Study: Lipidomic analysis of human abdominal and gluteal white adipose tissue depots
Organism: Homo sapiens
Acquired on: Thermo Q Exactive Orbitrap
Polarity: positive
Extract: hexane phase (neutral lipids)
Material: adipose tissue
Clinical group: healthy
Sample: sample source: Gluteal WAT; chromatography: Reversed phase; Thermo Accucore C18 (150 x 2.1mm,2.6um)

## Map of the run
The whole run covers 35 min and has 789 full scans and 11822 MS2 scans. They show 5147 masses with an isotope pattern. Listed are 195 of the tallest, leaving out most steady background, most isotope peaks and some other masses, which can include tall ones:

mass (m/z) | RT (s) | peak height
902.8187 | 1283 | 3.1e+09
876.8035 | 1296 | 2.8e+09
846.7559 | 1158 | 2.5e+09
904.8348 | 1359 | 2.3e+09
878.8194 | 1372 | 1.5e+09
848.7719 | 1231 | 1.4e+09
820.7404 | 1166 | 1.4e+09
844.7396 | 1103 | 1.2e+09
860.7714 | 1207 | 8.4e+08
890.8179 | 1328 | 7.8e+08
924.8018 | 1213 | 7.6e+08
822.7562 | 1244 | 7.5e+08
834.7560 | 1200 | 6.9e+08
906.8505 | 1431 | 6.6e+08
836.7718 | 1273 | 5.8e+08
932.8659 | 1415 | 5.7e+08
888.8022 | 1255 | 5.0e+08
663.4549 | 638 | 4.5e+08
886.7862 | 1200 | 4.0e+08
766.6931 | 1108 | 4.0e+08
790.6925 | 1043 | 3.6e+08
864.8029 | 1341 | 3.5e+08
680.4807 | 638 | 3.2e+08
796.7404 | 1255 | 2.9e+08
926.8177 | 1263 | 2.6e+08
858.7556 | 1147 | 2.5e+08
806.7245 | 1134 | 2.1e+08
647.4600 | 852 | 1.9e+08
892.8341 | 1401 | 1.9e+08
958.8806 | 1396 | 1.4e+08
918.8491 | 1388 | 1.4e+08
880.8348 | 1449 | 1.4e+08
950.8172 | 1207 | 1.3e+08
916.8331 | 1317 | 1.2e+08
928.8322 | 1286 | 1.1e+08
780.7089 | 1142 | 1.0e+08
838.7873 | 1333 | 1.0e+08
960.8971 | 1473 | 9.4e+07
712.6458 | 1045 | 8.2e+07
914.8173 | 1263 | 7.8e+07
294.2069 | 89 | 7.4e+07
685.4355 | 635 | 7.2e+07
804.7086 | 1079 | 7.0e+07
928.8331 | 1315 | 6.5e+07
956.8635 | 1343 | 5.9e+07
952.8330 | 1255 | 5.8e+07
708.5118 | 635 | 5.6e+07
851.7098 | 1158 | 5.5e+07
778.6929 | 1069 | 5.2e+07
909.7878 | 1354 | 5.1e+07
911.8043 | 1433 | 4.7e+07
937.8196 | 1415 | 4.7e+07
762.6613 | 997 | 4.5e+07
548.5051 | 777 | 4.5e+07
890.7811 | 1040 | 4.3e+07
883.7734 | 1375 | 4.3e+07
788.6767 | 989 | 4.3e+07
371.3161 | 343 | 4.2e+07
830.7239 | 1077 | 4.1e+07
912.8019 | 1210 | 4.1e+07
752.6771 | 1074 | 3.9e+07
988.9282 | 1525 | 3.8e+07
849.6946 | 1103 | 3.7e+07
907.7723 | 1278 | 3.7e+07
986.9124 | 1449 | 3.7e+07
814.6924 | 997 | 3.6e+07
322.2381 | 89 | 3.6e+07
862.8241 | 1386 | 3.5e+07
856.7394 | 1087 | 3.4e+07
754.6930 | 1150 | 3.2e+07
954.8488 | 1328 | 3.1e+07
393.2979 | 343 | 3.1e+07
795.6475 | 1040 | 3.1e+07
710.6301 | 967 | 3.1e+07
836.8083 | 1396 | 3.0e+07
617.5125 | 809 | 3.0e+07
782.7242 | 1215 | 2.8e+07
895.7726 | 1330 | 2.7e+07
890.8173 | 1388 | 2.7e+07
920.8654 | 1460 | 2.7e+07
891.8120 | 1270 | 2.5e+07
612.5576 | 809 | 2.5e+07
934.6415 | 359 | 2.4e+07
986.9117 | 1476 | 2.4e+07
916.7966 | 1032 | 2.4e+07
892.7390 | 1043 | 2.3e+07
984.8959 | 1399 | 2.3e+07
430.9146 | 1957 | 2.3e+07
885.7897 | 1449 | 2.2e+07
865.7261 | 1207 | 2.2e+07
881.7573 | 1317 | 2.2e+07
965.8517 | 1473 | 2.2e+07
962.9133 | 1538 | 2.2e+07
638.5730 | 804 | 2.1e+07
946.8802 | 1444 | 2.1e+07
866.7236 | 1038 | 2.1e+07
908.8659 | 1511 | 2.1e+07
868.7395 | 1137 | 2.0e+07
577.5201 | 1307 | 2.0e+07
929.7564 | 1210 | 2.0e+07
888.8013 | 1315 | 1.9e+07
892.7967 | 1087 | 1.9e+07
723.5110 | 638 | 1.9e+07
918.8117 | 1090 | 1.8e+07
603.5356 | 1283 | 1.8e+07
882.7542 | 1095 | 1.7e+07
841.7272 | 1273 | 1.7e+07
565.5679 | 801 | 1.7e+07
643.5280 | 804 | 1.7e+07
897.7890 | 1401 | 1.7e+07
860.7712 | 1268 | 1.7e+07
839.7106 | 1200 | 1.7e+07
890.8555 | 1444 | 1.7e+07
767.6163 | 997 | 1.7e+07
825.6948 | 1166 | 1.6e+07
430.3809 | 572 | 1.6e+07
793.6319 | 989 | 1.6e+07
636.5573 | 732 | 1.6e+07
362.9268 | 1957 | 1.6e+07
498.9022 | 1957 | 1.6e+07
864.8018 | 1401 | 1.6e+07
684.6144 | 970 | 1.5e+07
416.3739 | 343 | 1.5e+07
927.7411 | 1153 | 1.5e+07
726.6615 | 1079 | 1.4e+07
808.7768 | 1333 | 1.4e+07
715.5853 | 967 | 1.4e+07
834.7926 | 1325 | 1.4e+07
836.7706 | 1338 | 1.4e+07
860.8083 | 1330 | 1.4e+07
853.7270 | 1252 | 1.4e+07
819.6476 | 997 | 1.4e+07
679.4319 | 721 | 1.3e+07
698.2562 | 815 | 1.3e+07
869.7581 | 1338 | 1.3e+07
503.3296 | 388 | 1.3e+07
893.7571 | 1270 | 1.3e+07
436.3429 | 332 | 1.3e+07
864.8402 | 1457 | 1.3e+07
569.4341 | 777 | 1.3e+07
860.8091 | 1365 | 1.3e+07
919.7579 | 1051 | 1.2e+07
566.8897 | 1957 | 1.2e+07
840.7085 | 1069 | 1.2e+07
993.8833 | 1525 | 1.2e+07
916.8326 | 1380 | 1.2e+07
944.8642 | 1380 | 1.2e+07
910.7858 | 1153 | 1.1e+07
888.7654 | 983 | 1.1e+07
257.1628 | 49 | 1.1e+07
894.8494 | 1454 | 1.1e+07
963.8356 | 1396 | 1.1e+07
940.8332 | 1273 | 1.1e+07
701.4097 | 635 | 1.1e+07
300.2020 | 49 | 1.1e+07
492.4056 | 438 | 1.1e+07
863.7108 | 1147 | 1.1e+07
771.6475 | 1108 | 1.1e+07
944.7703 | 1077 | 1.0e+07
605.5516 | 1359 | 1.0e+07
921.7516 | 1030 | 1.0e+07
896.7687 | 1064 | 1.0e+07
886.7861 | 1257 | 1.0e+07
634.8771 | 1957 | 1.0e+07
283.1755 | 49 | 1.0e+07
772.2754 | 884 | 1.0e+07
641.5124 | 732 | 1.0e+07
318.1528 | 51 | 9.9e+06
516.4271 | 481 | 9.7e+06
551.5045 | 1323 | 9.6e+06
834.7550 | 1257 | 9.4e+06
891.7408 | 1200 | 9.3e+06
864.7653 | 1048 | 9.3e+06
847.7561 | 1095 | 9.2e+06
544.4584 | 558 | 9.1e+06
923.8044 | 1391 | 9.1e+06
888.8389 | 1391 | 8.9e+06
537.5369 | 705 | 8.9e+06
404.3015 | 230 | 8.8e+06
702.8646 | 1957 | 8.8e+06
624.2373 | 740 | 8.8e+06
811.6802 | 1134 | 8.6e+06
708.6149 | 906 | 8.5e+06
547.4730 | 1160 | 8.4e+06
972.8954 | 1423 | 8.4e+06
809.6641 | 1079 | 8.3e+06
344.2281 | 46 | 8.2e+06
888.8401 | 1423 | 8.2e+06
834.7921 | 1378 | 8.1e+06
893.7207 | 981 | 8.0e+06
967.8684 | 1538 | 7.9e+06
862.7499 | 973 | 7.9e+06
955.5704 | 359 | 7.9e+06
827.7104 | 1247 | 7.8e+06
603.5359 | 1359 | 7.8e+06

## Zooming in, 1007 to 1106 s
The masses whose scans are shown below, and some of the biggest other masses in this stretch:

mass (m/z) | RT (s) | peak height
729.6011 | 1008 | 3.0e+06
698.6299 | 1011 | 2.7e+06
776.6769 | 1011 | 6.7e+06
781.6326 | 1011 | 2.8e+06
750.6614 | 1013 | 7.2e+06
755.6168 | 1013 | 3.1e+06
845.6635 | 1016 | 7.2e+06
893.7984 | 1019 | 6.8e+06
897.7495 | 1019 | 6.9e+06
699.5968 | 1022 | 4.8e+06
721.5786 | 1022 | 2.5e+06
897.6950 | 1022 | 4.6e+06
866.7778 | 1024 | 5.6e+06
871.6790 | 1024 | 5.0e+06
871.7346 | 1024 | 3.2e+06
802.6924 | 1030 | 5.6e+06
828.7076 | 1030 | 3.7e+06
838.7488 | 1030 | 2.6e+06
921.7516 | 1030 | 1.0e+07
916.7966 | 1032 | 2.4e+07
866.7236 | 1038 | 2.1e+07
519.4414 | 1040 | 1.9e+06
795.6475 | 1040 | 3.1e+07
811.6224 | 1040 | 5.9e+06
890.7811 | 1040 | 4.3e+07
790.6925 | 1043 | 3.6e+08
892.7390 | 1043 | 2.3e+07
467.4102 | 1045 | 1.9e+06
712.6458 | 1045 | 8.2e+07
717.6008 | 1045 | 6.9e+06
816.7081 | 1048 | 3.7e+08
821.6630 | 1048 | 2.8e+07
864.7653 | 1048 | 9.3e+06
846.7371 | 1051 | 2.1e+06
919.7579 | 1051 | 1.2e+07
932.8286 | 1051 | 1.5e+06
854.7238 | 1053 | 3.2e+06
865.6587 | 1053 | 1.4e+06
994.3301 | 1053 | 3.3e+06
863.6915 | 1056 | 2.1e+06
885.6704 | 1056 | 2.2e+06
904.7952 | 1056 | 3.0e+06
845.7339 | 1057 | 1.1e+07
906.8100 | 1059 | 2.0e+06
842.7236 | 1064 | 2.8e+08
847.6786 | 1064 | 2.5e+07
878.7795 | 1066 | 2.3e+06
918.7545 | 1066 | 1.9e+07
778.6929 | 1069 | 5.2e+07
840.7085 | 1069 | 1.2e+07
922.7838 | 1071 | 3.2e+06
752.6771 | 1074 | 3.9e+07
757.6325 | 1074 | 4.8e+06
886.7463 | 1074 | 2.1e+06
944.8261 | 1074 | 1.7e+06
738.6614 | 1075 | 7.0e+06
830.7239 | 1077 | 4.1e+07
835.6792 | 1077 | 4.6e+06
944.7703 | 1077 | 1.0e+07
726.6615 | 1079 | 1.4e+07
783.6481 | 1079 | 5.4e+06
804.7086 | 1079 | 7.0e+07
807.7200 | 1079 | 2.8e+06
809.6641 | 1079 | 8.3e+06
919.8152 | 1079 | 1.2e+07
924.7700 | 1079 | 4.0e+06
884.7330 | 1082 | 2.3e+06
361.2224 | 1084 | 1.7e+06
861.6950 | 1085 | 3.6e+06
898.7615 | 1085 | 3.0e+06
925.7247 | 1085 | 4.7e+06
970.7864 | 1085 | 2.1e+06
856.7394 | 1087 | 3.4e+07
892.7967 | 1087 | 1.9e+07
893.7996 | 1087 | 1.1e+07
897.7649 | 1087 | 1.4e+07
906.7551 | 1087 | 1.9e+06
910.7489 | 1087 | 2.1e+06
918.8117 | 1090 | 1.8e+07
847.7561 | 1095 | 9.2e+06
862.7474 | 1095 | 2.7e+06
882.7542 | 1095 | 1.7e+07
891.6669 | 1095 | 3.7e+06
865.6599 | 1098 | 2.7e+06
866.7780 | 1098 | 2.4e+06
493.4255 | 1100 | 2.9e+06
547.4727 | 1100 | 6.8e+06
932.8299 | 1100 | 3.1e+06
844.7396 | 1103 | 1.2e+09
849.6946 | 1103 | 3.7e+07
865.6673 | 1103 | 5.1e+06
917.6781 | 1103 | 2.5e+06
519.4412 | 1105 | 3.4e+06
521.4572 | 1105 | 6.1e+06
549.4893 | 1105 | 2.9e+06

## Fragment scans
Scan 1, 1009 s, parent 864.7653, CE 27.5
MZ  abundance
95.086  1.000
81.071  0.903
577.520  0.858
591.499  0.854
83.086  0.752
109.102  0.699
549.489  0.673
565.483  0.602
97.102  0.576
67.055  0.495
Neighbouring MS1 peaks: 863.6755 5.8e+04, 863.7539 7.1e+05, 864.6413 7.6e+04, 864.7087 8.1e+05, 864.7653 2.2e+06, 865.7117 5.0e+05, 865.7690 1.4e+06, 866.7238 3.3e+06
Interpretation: The ion is C53H102NO7+. Class: Glycerolipids.
Peak assignments: 577.520 C37H69O4+; 549.489 C35H65O4+; 109.102 C8H13+; 97.102 C7H13+; 95.086 C7H11+; 83.086 C6H11+; 81.071 C6H9+; 67.055 C5H7+

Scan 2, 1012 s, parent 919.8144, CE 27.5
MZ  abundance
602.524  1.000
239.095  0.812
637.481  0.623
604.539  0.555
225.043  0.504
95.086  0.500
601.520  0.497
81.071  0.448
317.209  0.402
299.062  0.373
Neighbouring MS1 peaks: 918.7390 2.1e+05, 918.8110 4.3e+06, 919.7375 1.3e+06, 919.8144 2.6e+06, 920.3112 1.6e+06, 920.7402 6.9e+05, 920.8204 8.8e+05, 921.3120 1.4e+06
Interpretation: Ion formula probably C57H108NO7+. What was isolated is the M+1 isotope of that ion. The spectrum may be mixed.

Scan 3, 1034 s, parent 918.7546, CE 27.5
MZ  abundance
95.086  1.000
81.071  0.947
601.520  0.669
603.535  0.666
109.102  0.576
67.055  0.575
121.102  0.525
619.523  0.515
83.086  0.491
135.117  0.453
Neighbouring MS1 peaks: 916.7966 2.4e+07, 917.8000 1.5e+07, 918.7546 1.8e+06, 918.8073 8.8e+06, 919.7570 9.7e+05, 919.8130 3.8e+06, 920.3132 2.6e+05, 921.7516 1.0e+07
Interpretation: The ion is C59H100NO6+. Class: Glycerolipids.
Peak assignments: 601.520 C39H69O4+; 109.102 C8H13+; 95.086 C7H11+; 83.086 C6H11+; 81.071 C6H9+; 67.055 C5H7+

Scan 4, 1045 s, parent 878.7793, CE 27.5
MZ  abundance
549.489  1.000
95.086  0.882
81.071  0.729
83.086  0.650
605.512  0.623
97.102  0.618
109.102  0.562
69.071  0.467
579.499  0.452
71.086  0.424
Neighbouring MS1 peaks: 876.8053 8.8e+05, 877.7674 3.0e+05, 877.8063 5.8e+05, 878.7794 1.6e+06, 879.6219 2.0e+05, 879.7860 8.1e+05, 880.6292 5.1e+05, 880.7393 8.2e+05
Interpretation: Formula only (level 4): C54H100O7, [M+NH4]+.
Peak assignments: 579.499 C36H67O5+; 549.489 C35H65O4+; 109.102 C8H13+; 97.102 C7H13+; 95.086 C7H11+; 83.086 C6H11+; 81.071 C6H9+; 71.086 C5H11+; 69.071 C5H9+

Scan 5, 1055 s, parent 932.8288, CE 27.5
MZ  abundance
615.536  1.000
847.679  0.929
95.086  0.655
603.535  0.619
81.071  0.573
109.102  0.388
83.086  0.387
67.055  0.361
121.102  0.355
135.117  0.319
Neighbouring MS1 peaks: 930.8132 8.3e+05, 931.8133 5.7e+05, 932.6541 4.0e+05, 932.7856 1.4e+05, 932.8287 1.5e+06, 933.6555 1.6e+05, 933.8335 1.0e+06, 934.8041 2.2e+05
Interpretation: By mass alone: 109.102 C8H13+, 95.086 C7H11+, 83.086 C6H11+, 81.071 C6H9+, 67.055 C5H7+. No formula scored well. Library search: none.

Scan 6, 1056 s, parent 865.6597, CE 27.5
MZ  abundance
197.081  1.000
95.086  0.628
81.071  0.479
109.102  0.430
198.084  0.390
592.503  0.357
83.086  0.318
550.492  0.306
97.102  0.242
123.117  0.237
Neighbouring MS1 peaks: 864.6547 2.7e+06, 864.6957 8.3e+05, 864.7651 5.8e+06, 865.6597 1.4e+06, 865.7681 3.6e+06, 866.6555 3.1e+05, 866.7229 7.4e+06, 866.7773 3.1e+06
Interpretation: By mass alone: 109.102 C8H13+, 97.102 C7H13+, 95.086 C7H11+, 83.086 C6H11+, 81.071 C6H9+. No formula scored well. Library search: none. The spectrum may be mixed.

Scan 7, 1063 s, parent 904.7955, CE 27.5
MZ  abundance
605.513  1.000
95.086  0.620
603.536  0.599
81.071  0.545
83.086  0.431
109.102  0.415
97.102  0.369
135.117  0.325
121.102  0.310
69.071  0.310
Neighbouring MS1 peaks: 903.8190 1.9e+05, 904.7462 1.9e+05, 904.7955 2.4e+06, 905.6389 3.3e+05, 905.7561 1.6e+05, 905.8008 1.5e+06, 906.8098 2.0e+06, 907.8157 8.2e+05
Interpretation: Best formula C56H102O7 as [M+NH4]+; not identified further.
Peak assignments: 603.536 C39H71O4+; 109.102 C8H13+; 97.102 C7H13+; 95.086 C7H11+; 83.086 C6H11+; 81.071 C6H9+; 69.071 C5H9+

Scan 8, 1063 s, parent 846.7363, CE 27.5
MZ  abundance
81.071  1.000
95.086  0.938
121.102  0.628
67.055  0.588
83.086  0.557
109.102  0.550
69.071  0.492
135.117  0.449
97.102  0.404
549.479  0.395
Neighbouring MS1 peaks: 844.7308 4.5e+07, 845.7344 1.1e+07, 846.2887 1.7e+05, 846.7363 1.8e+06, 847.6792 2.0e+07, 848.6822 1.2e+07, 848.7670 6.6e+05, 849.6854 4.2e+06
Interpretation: By mass alone: 109.102 C8H13+, 97.102 C7H13+, 95.086 C7H11+, 83.086 C6H11+, 81.071 C6H9+, 69.071 C5H9+, 67.055 C5H7+. No formula scored well. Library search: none.

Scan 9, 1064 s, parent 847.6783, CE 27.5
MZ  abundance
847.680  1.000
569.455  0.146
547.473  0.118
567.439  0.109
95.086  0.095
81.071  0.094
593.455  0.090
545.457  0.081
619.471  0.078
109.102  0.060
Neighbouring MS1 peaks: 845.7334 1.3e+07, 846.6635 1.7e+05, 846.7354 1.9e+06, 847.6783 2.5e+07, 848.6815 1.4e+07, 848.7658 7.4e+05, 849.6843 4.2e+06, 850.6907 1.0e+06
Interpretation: Ion formula probably C53H92NaO6+.
Peak assignments: 847.680 precursor; 619.471 C39H64NaO4+; 593.455 C37H62NaO4+; 569.455 C35H62NaO4+; 567.439 C35H60NaO4+; 109.102 C8H13+; 95.086 C7H11+; 81.071 C6H9+

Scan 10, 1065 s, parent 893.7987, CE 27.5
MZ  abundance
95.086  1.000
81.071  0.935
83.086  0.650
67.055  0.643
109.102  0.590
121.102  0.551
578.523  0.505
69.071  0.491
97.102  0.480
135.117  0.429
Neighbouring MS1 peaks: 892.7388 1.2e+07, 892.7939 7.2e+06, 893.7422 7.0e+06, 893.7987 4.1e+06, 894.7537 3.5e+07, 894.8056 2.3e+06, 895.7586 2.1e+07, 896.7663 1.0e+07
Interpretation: Ion formula probably C55H106NO7+. The spectrum may be mixed.

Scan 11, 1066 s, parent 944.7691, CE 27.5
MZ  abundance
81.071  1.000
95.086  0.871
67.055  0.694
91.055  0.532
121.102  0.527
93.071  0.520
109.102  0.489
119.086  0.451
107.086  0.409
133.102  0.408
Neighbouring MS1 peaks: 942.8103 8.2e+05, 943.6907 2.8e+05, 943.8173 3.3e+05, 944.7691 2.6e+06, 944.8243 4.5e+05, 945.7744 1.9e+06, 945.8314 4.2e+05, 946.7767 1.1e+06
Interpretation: C61H102NO6+; most likely C61H98O6 as [M+NH4]+. No structure assigned. Class: Glycerolipids.
Peak assignments: 133.102 C10H13+; 119.086 C9H11+; 109.102 C8H13+; 107.086 C8H11+; 95.086 C7H11+; 93.071 C7H9+; 91.055 C7H7+; 81.071 C6H9+; 67.055 C5H7+

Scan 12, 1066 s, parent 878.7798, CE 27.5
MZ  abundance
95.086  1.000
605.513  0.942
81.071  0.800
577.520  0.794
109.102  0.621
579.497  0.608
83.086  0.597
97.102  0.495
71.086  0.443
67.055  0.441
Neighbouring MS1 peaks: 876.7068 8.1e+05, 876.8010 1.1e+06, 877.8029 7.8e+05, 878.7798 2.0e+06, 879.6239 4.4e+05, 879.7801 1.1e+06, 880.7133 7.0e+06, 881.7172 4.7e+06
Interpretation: Ion formula probably C54H104NO7+.
Peak assignments: 577.520 C37H69O4+; 109.102 C8H13+; 97.102 C7H13+; 95.086 C7H11+; 83.086 C6H11+; 81.071 C6H9+; 71.086 C5H11+; 67.055 C5H7+

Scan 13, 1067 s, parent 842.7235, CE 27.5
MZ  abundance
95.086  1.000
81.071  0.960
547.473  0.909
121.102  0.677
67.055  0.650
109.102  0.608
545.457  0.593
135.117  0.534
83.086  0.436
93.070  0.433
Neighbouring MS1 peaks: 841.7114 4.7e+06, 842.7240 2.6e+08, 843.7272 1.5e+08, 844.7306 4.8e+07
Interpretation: Level 3: TG 50:5 | C53H92O6 | [M+NH4]+.
Peak assignments: 547.473 C35H63O4+; 545.457 C35H61O4+; 109.102 C8H13+; 95.086 C7H11+; 93.070 C7H9+; 83.086 C6H11+; 81.071 C6H9+; 67.055 C5H7+

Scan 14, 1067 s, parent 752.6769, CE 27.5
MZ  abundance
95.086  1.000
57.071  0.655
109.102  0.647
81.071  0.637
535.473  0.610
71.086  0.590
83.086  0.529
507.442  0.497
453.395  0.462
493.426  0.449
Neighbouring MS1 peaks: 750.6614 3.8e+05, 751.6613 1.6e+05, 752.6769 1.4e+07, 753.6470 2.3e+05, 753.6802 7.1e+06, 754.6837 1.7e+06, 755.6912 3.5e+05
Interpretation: Lipid: TG 43:1 (C46H86O6, [M+NH4]+).
Peak assignments: 535.473 C34H63O4+; 507.442 C32H59O4+; 493.426 C31H57O4+; 453.395 C28H53O4+; 109.102 C8H13+; 95.086 C7H11+; 83.086 C6H11+; 81.071 C6H9+; 71.086 C5H11+; 57.071 C4H9+

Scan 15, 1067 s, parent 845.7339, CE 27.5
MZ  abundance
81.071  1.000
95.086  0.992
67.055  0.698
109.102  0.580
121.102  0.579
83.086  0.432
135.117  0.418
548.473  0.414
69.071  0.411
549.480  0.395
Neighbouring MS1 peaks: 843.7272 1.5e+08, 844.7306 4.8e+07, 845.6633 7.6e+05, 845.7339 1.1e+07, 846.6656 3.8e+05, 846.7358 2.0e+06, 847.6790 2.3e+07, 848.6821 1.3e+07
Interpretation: The ion is C52H97N2O6+. This ion alone may not settle the call.
Peak assignments: 109.102 C8H13+; 95.086 C7H11+; 83.086 C6H11+; 81.071 C6H9+; 69.071 C5H9+; 67.055 C5H7+

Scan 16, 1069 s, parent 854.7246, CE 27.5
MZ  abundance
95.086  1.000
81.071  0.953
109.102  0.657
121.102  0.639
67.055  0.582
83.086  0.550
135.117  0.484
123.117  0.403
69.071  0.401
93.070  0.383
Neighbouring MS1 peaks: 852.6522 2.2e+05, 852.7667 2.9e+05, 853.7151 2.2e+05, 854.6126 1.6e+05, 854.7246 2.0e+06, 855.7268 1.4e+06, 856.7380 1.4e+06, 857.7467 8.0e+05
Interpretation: Ion formula probably C54H96NO6+.
Peak assignments: 109.102 C8H13+; 95.086 C7H11+; 93.070 C7H9+; 83.086 C6H11+; 81.071 C6H9+; 69.071 C5H9+; 67.055 C5H7+

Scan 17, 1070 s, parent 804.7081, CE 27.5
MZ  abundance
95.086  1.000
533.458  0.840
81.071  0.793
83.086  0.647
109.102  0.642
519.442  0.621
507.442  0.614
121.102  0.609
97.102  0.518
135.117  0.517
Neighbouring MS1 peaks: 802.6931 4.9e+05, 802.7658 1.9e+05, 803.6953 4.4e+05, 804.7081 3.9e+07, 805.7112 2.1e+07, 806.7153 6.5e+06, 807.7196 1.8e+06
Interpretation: Level 3: TG 47:3 | C50H90O6 | [M+NH4]+.
Peak assignments: 533.458 C34H61O4+; 519.442 C33H59O4+; 507.442 C32H59O4+; 109.102 C8H13+; 97.102 C7H13+; 95.086 C7H11+; 83.086 C6H11+; 81.071 C6H9+

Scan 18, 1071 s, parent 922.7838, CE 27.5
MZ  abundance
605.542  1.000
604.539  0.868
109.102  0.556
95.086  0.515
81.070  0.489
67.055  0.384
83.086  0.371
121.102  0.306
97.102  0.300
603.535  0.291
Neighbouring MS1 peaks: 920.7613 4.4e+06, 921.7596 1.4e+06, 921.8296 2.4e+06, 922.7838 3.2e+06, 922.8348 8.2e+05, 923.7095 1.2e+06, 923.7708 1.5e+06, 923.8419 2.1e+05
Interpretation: By mass alone: 109.102 C8H13+, 97.102 C7H13+, 95.086 C7H11+, 83.086 C6H11+, 81.070 C6H9+, 67.055 C5H7+. No formula scored well. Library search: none.

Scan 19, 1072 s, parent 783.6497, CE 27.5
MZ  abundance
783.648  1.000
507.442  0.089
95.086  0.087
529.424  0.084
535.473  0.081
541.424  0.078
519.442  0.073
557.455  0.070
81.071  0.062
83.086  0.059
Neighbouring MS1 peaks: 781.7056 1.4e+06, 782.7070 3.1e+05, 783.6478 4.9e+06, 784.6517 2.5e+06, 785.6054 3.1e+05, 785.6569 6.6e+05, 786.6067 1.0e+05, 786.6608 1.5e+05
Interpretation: C48H88NaO6+; most likely C48H88O6 as [M+Na]+. No structure assigned. Class: Glycerolipids.
Peak assignments: 783.648 precursor; 557.455 C34H62NaO4+; 541.424 C33H58NaO4+; 529.424 C32H58NaO4+; 95.086 C7H11+; 83.086 C6H11+; 81.071 C6H9+

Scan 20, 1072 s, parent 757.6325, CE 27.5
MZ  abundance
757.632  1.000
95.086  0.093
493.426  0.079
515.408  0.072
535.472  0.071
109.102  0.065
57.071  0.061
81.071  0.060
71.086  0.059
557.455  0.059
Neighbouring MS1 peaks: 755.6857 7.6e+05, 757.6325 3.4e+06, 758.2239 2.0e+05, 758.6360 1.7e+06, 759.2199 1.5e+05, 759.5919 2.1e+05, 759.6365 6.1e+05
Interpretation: Elutes with scan 14, and together they fit one molecule, C46H86O6, as [M+NH4]+ there and [M+Na]+ here. The ion is then C46H86NaO6+.
Peak assignments: 757.632 precursor; 557.455 C34H62NaO4+; 535.472 C32H64NaO4+; 515.408 C31H56NaO4+; 109.102 C8H13+; 95.086 C7H11+; 81.071 C6H9+; 71.086 C5H11+; 57.071 C4H9+

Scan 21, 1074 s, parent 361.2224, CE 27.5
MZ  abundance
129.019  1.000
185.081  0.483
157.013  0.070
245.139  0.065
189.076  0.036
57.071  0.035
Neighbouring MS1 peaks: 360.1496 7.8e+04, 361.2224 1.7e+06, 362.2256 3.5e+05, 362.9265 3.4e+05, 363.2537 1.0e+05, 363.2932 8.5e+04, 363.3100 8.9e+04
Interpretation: Tributyl citrate, C18H32O7, [M+H]+, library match (level 2). SMILES CCCCOC(=O)CC(O)(CC(=O)OCCCC)C(=O)OCCCC. Belongs to Organic acids and derivatives / Carboxylic acids and derivatives.
Peak assignments: 185.081 C9H13O4+; 157.013 C6H5O5+; 129.019 C5H5O4+; 57.071 C4H9+

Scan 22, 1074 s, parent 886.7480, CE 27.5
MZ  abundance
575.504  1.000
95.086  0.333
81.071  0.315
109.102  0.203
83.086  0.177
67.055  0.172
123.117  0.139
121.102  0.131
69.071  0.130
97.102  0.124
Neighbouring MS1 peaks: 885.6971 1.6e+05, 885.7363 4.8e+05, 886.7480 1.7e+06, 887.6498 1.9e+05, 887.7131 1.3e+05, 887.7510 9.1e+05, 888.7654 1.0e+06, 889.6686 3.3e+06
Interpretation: C55H100NO7+; most likely C55H96O7 as [M+NH4]+. No structure assigned. Class: Glycerolipids.
Peak assignments: 575.504 C37H67O4+; 109.102 C8H13+; 97.102 C7H13+; 95.086 C7H11+; 83.086 C6H11+; 81.071 C6H9+; 69.071 C5H9+; 67.055 C5H7+

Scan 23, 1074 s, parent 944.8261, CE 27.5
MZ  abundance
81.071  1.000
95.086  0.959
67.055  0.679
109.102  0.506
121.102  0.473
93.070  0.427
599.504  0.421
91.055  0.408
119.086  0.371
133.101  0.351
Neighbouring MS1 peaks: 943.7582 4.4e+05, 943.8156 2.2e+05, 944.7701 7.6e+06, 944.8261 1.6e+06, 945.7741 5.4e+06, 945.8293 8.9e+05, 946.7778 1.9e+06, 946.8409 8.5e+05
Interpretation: By mass alone: 133.101 C10H13+, 119.086 C9H11+, 109.102 C8H13+, 95.086 C7H11+, 93.070 C7H9+, 91.055 C7H7+, 81.071 C6H9+, 67.055 C5H7+. No formula scored well. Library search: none. The spectrum may be mixed.

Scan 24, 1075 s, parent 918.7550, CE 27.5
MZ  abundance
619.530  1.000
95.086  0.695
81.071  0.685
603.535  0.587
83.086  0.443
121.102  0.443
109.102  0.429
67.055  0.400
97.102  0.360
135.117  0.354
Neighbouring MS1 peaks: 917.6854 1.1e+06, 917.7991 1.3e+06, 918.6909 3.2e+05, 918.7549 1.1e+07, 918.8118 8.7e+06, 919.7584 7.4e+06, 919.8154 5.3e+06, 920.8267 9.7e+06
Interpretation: Lipid: TG 56:9 (C59H96O6, [M+NH4]+).
Peak assignments: 603.535 C39H71O4+; 109.102 C8H13+; 97.102 C7H13+; 95.086 C7H11+; 83.086 C6H11+; 81.071 C6H9+; 67.055 C5H7+

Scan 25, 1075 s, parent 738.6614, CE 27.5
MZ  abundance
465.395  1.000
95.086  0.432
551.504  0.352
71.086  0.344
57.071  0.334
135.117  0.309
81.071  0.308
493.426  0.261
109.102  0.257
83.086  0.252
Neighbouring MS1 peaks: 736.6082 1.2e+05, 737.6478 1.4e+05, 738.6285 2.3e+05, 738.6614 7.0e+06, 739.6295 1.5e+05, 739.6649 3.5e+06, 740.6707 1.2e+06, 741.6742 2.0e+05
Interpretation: Lipid: TG 42:1 (C45H84O6, [M+NH4]+).
Peak assignments: 551.504 C35H67O4+; 493.426 C31H57O4+; 465.395 C29H53O4+; 109.102 C8H13+; 95.086 C7H11+; 83.086 C6H11+; 81.071 C6H9+; 71.086 C5H11+; 57.071 C4H9+

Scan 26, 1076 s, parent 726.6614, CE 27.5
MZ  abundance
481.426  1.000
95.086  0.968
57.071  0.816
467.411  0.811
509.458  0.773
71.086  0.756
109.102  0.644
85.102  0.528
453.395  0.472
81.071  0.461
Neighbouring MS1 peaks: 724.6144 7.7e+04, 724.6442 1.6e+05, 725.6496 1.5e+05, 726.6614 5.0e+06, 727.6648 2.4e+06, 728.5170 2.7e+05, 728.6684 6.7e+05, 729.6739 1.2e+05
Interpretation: Level 3: TG 41:0 | C44H84O6 | [M+NH4]+.
Peak assignments: 509.458 C32H61O4+; 481.426 C30H57O4+; 467.411 C29H55O4+; 453.395 C28H53O4+; 109.102 C8H13+; 95.086 C7H11+; 85.102 C6H13+; 81.071 C6H9+; 71.086 C5H11+; 57.071 C4H9+

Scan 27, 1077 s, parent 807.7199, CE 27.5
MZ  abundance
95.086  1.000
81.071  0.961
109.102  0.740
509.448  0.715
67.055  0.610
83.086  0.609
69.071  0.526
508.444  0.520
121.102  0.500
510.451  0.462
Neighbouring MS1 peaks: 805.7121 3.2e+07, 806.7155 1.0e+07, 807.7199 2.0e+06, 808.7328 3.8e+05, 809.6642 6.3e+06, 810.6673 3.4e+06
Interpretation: The ion is C49H95N2O6+. This ion alone may not settle the call.
Peak assignments: 109.102 C8H13+; 95.086 C7H11+; 83.086 C6H11+; 81.071 C6H9+; 69.071 C5H9+; 67.055 C5H7+

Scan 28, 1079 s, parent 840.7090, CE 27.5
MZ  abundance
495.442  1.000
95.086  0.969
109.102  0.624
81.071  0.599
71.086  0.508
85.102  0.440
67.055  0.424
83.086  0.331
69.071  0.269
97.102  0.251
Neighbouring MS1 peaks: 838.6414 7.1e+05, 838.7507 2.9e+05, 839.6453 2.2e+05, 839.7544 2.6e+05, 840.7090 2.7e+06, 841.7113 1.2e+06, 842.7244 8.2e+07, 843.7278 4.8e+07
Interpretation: triacylglycerol; TG 50:6; C53H90O6; [M+NH4]+.
Peak assignments: 495.442 C31H59O4+; 109.102 C8H13+; 97.102 C7H13+; 95.086 C7H11+; 85.102 C6H13+; 83.086 C6H11+; 81.071 C6H9+; 71.086 C5H11+; 69.071 C5H9+; 67.055 C5H7+

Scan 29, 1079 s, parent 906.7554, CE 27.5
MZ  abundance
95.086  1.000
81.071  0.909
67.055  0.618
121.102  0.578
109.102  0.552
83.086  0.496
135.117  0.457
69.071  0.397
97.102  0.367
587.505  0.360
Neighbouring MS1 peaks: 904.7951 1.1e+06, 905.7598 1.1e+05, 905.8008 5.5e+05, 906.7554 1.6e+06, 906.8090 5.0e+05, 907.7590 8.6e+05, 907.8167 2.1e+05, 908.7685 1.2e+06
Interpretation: C58H100NO6+; most likely C58H96O6 as [M+NH4]+. No structure assigned. Class: Glycerolipids.
Peak assignments: 587.505 C38H67O4+; 109.102 C8H13+; 97.102 C7H13+; 95.086 C7H11+; 83.086 C6H11+; 81.071 C6H9+; 69.071 C5H9+; 67.055 C5H7+

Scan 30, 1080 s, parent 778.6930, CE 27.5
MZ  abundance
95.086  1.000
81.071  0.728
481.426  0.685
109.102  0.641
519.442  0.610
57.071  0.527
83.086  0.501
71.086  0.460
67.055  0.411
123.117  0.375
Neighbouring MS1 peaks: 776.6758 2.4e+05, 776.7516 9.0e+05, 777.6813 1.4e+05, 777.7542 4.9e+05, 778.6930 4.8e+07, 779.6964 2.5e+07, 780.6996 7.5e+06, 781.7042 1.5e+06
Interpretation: [M+NH4]+ of TG 45:2, C48H88O6 (rule-based lipid annotation).
Peak assignments: 519.442 C33H59O4+; 481.426 C30H57O4+; 109.102 C8H13+; 95.086 C7H11+; 83.086 C6H11+; 81.071 C6H9+; 71.086 C5H11+; 67.055 C5H7+; 57.071 C4H9+

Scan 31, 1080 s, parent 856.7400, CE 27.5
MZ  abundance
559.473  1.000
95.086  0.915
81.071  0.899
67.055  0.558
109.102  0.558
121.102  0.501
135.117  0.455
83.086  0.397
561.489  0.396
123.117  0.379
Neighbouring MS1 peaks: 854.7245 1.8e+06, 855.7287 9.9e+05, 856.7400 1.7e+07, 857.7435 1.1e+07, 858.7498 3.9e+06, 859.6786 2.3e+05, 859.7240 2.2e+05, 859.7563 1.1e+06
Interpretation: triacylglycerol; TG 51:5; C54H94O6; [M+NH4]+.
Peak assignments: 561.489 C36H65O4+; 559.473 C36H63O4+; 109.102 C8H13+; 95.086 C7H11+; 83.086 C6H11+; 81.071 C6H9+; 67.055 C5H7+

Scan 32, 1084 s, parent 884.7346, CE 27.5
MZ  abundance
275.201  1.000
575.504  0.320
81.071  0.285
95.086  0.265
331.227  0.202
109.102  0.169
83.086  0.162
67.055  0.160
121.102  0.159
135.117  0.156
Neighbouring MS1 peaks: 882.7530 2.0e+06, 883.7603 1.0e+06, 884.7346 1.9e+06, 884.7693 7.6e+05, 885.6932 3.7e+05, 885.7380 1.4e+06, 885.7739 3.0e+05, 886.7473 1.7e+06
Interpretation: Ion formula probably C55H98NO7+.
Peak assignments: 575.504 C37H67O4+; 275.201 C18H27O2+; 109.102 C8H13+; 95.086 C7H11+; 83.086 C6H11+; 81.071 C6H9+; 67.055 C5H7+

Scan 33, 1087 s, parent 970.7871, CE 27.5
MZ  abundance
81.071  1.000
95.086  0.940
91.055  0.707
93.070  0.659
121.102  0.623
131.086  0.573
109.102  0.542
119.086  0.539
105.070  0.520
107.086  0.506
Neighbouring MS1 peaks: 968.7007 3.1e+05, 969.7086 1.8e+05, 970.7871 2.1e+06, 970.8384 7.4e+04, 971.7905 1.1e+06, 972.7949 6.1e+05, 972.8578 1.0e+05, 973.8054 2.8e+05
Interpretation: Ion formula probably C63H104NO6+.
Peak assignments: 131.086 C10H11+; 119.086 C9H11+; 109.102 C8H13+; 107.086 C8H11+; 105.070 C8H9+; 95.086 C7H11+; 93.070 C7H9+; 91.055 C7H7+; 81.071 C6H9+

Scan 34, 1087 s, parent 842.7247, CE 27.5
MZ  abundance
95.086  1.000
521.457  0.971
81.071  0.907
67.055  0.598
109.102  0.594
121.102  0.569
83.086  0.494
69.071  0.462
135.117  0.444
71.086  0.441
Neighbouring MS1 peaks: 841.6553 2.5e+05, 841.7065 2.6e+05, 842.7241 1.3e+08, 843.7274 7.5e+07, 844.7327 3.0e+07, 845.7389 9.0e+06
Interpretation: Ion formula probably C53H96NO6+.
Peak assignments: 521.457 C33H61O4+; 109.102 C8H13+; 95.086 C7H11+; 83.086 C6H11+; 81.071 C6H9+; 71.086 C5H11+; 69.071 C5H9+; 67.055 C5H7+

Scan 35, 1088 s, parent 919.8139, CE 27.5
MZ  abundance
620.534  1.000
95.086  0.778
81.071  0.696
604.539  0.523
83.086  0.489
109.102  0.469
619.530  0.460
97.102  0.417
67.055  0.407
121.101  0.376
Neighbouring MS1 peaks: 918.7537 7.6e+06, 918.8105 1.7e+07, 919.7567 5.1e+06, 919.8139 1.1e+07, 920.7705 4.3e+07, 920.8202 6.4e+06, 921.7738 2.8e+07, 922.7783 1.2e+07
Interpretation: Ion formula probably C57H108NO7+. What was isolated is the M+1 isotope of that ion.

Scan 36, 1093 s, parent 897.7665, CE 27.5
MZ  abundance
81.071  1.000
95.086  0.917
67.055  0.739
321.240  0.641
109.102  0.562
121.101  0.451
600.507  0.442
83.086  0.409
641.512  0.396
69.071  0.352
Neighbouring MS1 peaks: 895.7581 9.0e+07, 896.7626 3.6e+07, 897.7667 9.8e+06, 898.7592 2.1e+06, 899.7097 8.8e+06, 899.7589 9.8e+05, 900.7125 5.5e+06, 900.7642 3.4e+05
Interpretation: The ion is C56H101N2O6+. This ion alone may not settle the call.
Peak assignments: 321.240 C15H33N2O5+; 109.102 C8H13+; 95.086 C7H11+; 83.086 C6H11+; 81.071 C6H9+; 69.071 C5H9+; 67.055 C5H7+

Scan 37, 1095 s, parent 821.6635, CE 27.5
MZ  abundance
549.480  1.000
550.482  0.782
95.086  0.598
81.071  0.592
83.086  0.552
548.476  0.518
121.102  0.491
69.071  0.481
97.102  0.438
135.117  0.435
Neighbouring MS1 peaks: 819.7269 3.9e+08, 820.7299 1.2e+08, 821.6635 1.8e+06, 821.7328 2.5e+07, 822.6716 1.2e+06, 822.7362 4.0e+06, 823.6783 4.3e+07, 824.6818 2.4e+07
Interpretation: The ion is C51H90NaO6+. This ion alone may not settle the call. The spectrum may be mixed.

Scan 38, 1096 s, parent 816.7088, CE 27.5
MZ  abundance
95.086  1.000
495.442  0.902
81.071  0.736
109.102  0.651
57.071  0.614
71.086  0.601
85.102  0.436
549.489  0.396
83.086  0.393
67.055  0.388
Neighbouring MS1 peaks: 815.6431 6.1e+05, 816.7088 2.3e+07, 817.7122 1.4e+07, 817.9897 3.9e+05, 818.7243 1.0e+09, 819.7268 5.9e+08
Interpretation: triacylglycerol; TG 48:4; C51H90O6; [M+NH4]+.
Peak assignments: 549.489 C35H65O4+; 495.442 C31H59O4+; 109.102 C8H13+; 95.086 C7H11+; 85.102 C6H13+; 83.086 C6H11+; 81.071 C6H9+; 71.086 C5H11+; 67.055 C5H7+; 57.071 C4H9+

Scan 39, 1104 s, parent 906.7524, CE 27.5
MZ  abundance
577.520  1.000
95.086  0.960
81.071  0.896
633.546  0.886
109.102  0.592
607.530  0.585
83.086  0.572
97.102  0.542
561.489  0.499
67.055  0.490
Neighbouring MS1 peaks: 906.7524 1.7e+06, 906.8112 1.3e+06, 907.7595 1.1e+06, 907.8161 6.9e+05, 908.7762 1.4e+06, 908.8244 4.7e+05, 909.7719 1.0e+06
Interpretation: Ion formula probably C58H100NO6+.
Peak assignments: 633.546 C40H73O5+; 577.520 C37H69O4+; 561.489 C36H65O4+; 109.102 C8H13+; 97.102 C7H13+; 95.086 C7H11+; 83.086 C6H11+; 81.071 C6H9+; 67.055 C5H7+

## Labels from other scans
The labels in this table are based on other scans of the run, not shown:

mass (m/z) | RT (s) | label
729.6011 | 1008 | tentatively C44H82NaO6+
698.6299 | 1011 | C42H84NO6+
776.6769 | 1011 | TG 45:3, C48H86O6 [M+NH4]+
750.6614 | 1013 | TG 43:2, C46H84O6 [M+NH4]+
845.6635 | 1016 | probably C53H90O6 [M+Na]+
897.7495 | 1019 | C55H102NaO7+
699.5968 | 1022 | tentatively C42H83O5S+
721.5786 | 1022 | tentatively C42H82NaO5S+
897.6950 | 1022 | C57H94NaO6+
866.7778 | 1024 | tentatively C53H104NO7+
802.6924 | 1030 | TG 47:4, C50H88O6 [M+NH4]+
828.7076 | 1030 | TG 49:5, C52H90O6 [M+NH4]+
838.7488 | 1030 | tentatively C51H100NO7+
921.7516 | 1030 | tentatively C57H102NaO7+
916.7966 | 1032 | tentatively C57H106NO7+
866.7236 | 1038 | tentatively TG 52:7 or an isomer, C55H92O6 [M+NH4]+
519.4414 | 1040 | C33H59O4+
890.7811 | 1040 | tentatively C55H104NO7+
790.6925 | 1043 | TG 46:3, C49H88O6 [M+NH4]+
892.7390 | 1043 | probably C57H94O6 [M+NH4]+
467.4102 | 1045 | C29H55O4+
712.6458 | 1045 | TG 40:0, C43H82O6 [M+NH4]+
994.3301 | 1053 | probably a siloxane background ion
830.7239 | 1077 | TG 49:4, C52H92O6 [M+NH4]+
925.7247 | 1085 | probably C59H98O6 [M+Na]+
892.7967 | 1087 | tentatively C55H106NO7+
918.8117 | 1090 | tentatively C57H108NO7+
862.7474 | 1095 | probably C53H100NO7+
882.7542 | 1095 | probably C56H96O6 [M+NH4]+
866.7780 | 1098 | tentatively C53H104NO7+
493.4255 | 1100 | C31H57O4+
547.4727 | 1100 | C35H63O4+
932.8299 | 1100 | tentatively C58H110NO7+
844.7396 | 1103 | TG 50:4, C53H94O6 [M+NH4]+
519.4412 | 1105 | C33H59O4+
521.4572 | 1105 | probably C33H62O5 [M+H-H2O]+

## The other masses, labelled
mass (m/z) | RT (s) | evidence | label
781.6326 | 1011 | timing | probably [M+Na]+ of the molecule that gives 776.6769 (TG 45:3)
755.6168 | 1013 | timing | probably [M+Na]+ of the molecule that gives 750.6614 (TG 43:2)
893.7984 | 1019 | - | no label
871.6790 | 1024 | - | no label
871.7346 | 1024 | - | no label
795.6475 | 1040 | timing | probably [M+Na]+ of the molecule that gives 790.6925 (TG 46:3)
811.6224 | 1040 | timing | probably [M+K]+ of the molecule that gives 790.6925 (TG 46:3)
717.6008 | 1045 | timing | probably [M+Na]+ of the molecule that gives 712.6458 (TG 40:0)
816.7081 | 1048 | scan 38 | TG 48:4, C51H90O6 [M+NH4]+
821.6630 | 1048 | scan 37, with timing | probably [M+Na]+ of the molecule that gives 816.7081 (TG 48:4)
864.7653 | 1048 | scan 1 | C53H102NO7+
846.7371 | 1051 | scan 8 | no label
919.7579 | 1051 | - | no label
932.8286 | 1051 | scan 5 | no label
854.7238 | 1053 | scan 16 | tentatively C54H96NO6+
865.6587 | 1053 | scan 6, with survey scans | probably an isotope peak of 863.6533
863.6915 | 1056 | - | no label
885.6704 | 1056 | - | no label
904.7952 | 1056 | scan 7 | probably C56H102O7 [M+NH4]+
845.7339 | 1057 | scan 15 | probably C52H97N2O6+
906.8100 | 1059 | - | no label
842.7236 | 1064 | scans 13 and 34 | TG 50:5, C53H92O6 [M+NH4]+
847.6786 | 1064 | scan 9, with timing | probably [M+Na]+ of the molecule that gives 842.7236 (TG 50:5)
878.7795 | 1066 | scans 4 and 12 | probably C54H100O7 [M+NH4]+
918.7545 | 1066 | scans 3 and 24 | TG 56:9, C59H96O6 [M+NH4]+
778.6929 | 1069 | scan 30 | TG 45:2, C48H88O6 [M+NH4]+
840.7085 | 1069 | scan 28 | TG 50:6, C53H90O6 [M+NH4]+
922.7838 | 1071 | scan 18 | no label
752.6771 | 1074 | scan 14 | TG 43:1, C46H86O6 [M+NH4]+
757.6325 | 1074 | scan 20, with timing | probably [M+Na]+ of the molecule that gives 752.6771 (TG 43:1)
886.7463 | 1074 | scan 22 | probably C55H96O7 [M+NH4]+
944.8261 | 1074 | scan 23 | no label
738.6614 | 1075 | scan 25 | TG 42:1, C45H84O6 [M+NH4]+
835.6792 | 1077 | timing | probably [M+Na]+ of the molecule that gives 830.7239 (TG 49:4)
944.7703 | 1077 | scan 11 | probably C61H98O6 [M+NH4]+
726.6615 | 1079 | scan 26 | TG 41:0, C44H84O6 [M+NH4]+
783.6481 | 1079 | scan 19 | probably C48H88O6 [M+Na]+
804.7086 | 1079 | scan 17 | TG 47:3, C50H90O6 [M+NH4]+
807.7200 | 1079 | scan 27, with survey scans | probably an isotope peak of 804.7086, and not the ion that its scan alone suggests
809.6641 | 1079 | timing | probably [M+Na]+ of the molecule that gives 804.7086 (TG 47:3)
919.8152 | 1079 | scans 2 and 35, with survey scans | probably an isotope peak of 918.8117
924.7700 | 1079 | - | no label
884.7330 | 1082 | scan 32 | tentatively C55H98NO7+
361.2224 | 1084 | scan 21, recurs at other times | putatively Tributyl citrate, C18H32O7 [M+H]+, usually a lab contaminant (perhaps background, or a peak's tail)
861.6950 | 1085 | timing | probably [M+Na]+ of the molecule that gives 856.7394 (TG 51:5)
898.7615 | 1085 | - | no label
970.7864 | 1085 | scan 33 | tentatively C63H104NO6+
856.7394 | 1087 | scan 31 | TG 51:5, C54H94O6 [M+NH4]+
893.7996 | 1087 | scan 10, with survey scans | probably an isotope peak of 892.7967
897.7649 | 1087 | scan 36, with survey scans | probably an isotope peak of 894.7549, and not the ion that its scan alone suggests
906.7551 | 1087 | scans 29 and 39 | probably C58H96O6 [M+NH4]+
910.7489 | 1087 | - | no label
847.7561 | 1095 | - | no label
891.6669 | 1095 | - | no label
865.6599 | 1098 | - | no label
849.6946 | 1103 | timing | probably [M+Na]+ of the molecule that gives 844.7396 (TG 50:4)
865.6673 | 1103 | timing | probably [M+K]+ of the molecule that gives 844.7396 (TG 50:4)
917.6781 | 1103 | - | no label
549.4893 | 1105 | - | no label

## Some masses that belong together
- At 1011 s, 2 masses probably come from one molecule, TG 45:3 (C48H86O6): 776.6769 [M+NH4]+ and 781.6326 [M+Na]+.
- At 1013 s, 2 masses probably come from one molecule, TG 43:2 (C46H84O6): 750.6614 [M+NH4]+ and 755.6168 [M+Na]+.
- At 1043 s, 3 masses probably come from one molecule, TG 46:3 (C49H88O6): 790.6925 [M+NH4]+, 795.6475 [M+Na]+ and 811.6224 [M+K]+.
- At 1045 s, 2 masses probably come from one molecule, TG 40:0 (C43H82O6): 712.6458 [M+NH4]+ and 717.6008 [M+Na]+.
- At 1048 s, 2 masses probably come from one molecule, TG 48:4 (C51H90O6): 816.7081 [M+NH4]+ and 821.6630 [M+Na]+.
- At 1064 s, 2 masses probably come from one molecule, TG 50:5 (C53H92O6): 842.7236 [M+NH4]+ and 847.6786 [M+Na]+.
- At 1074 s, 2 masses probably come from one molecule, TG 43:1 (C46H86O6): 752.6771 [M+NH4]+ and 757.6325 [M+Na]+.
- At 1077 s, 2 masses probably come from one molecule, TG 49:4 (C52H92O6): 830.7239 [M+NH4]+ and 835.6792 [M+Na]+.
- At 1079 s, 2 masses probably come from one molecule, TG 47:3 (C50H90O6): 804.7086 [M+NH4]+ and 809.6641 [M+Na]+.
- At 1087 s, 2 masses probably come from one molecule, TG 51:5 (C54H94O6): 856.7394 [M+NH4]+ and 861.6950 [M+Na]+.
- At 1103 s, 3 masses probably come from one molecule, TG 50:4 (C53H94O6): 844.7396 [M+NH4]+, 849.6946 [M+Na]+ and 865.6673 [M+K]+.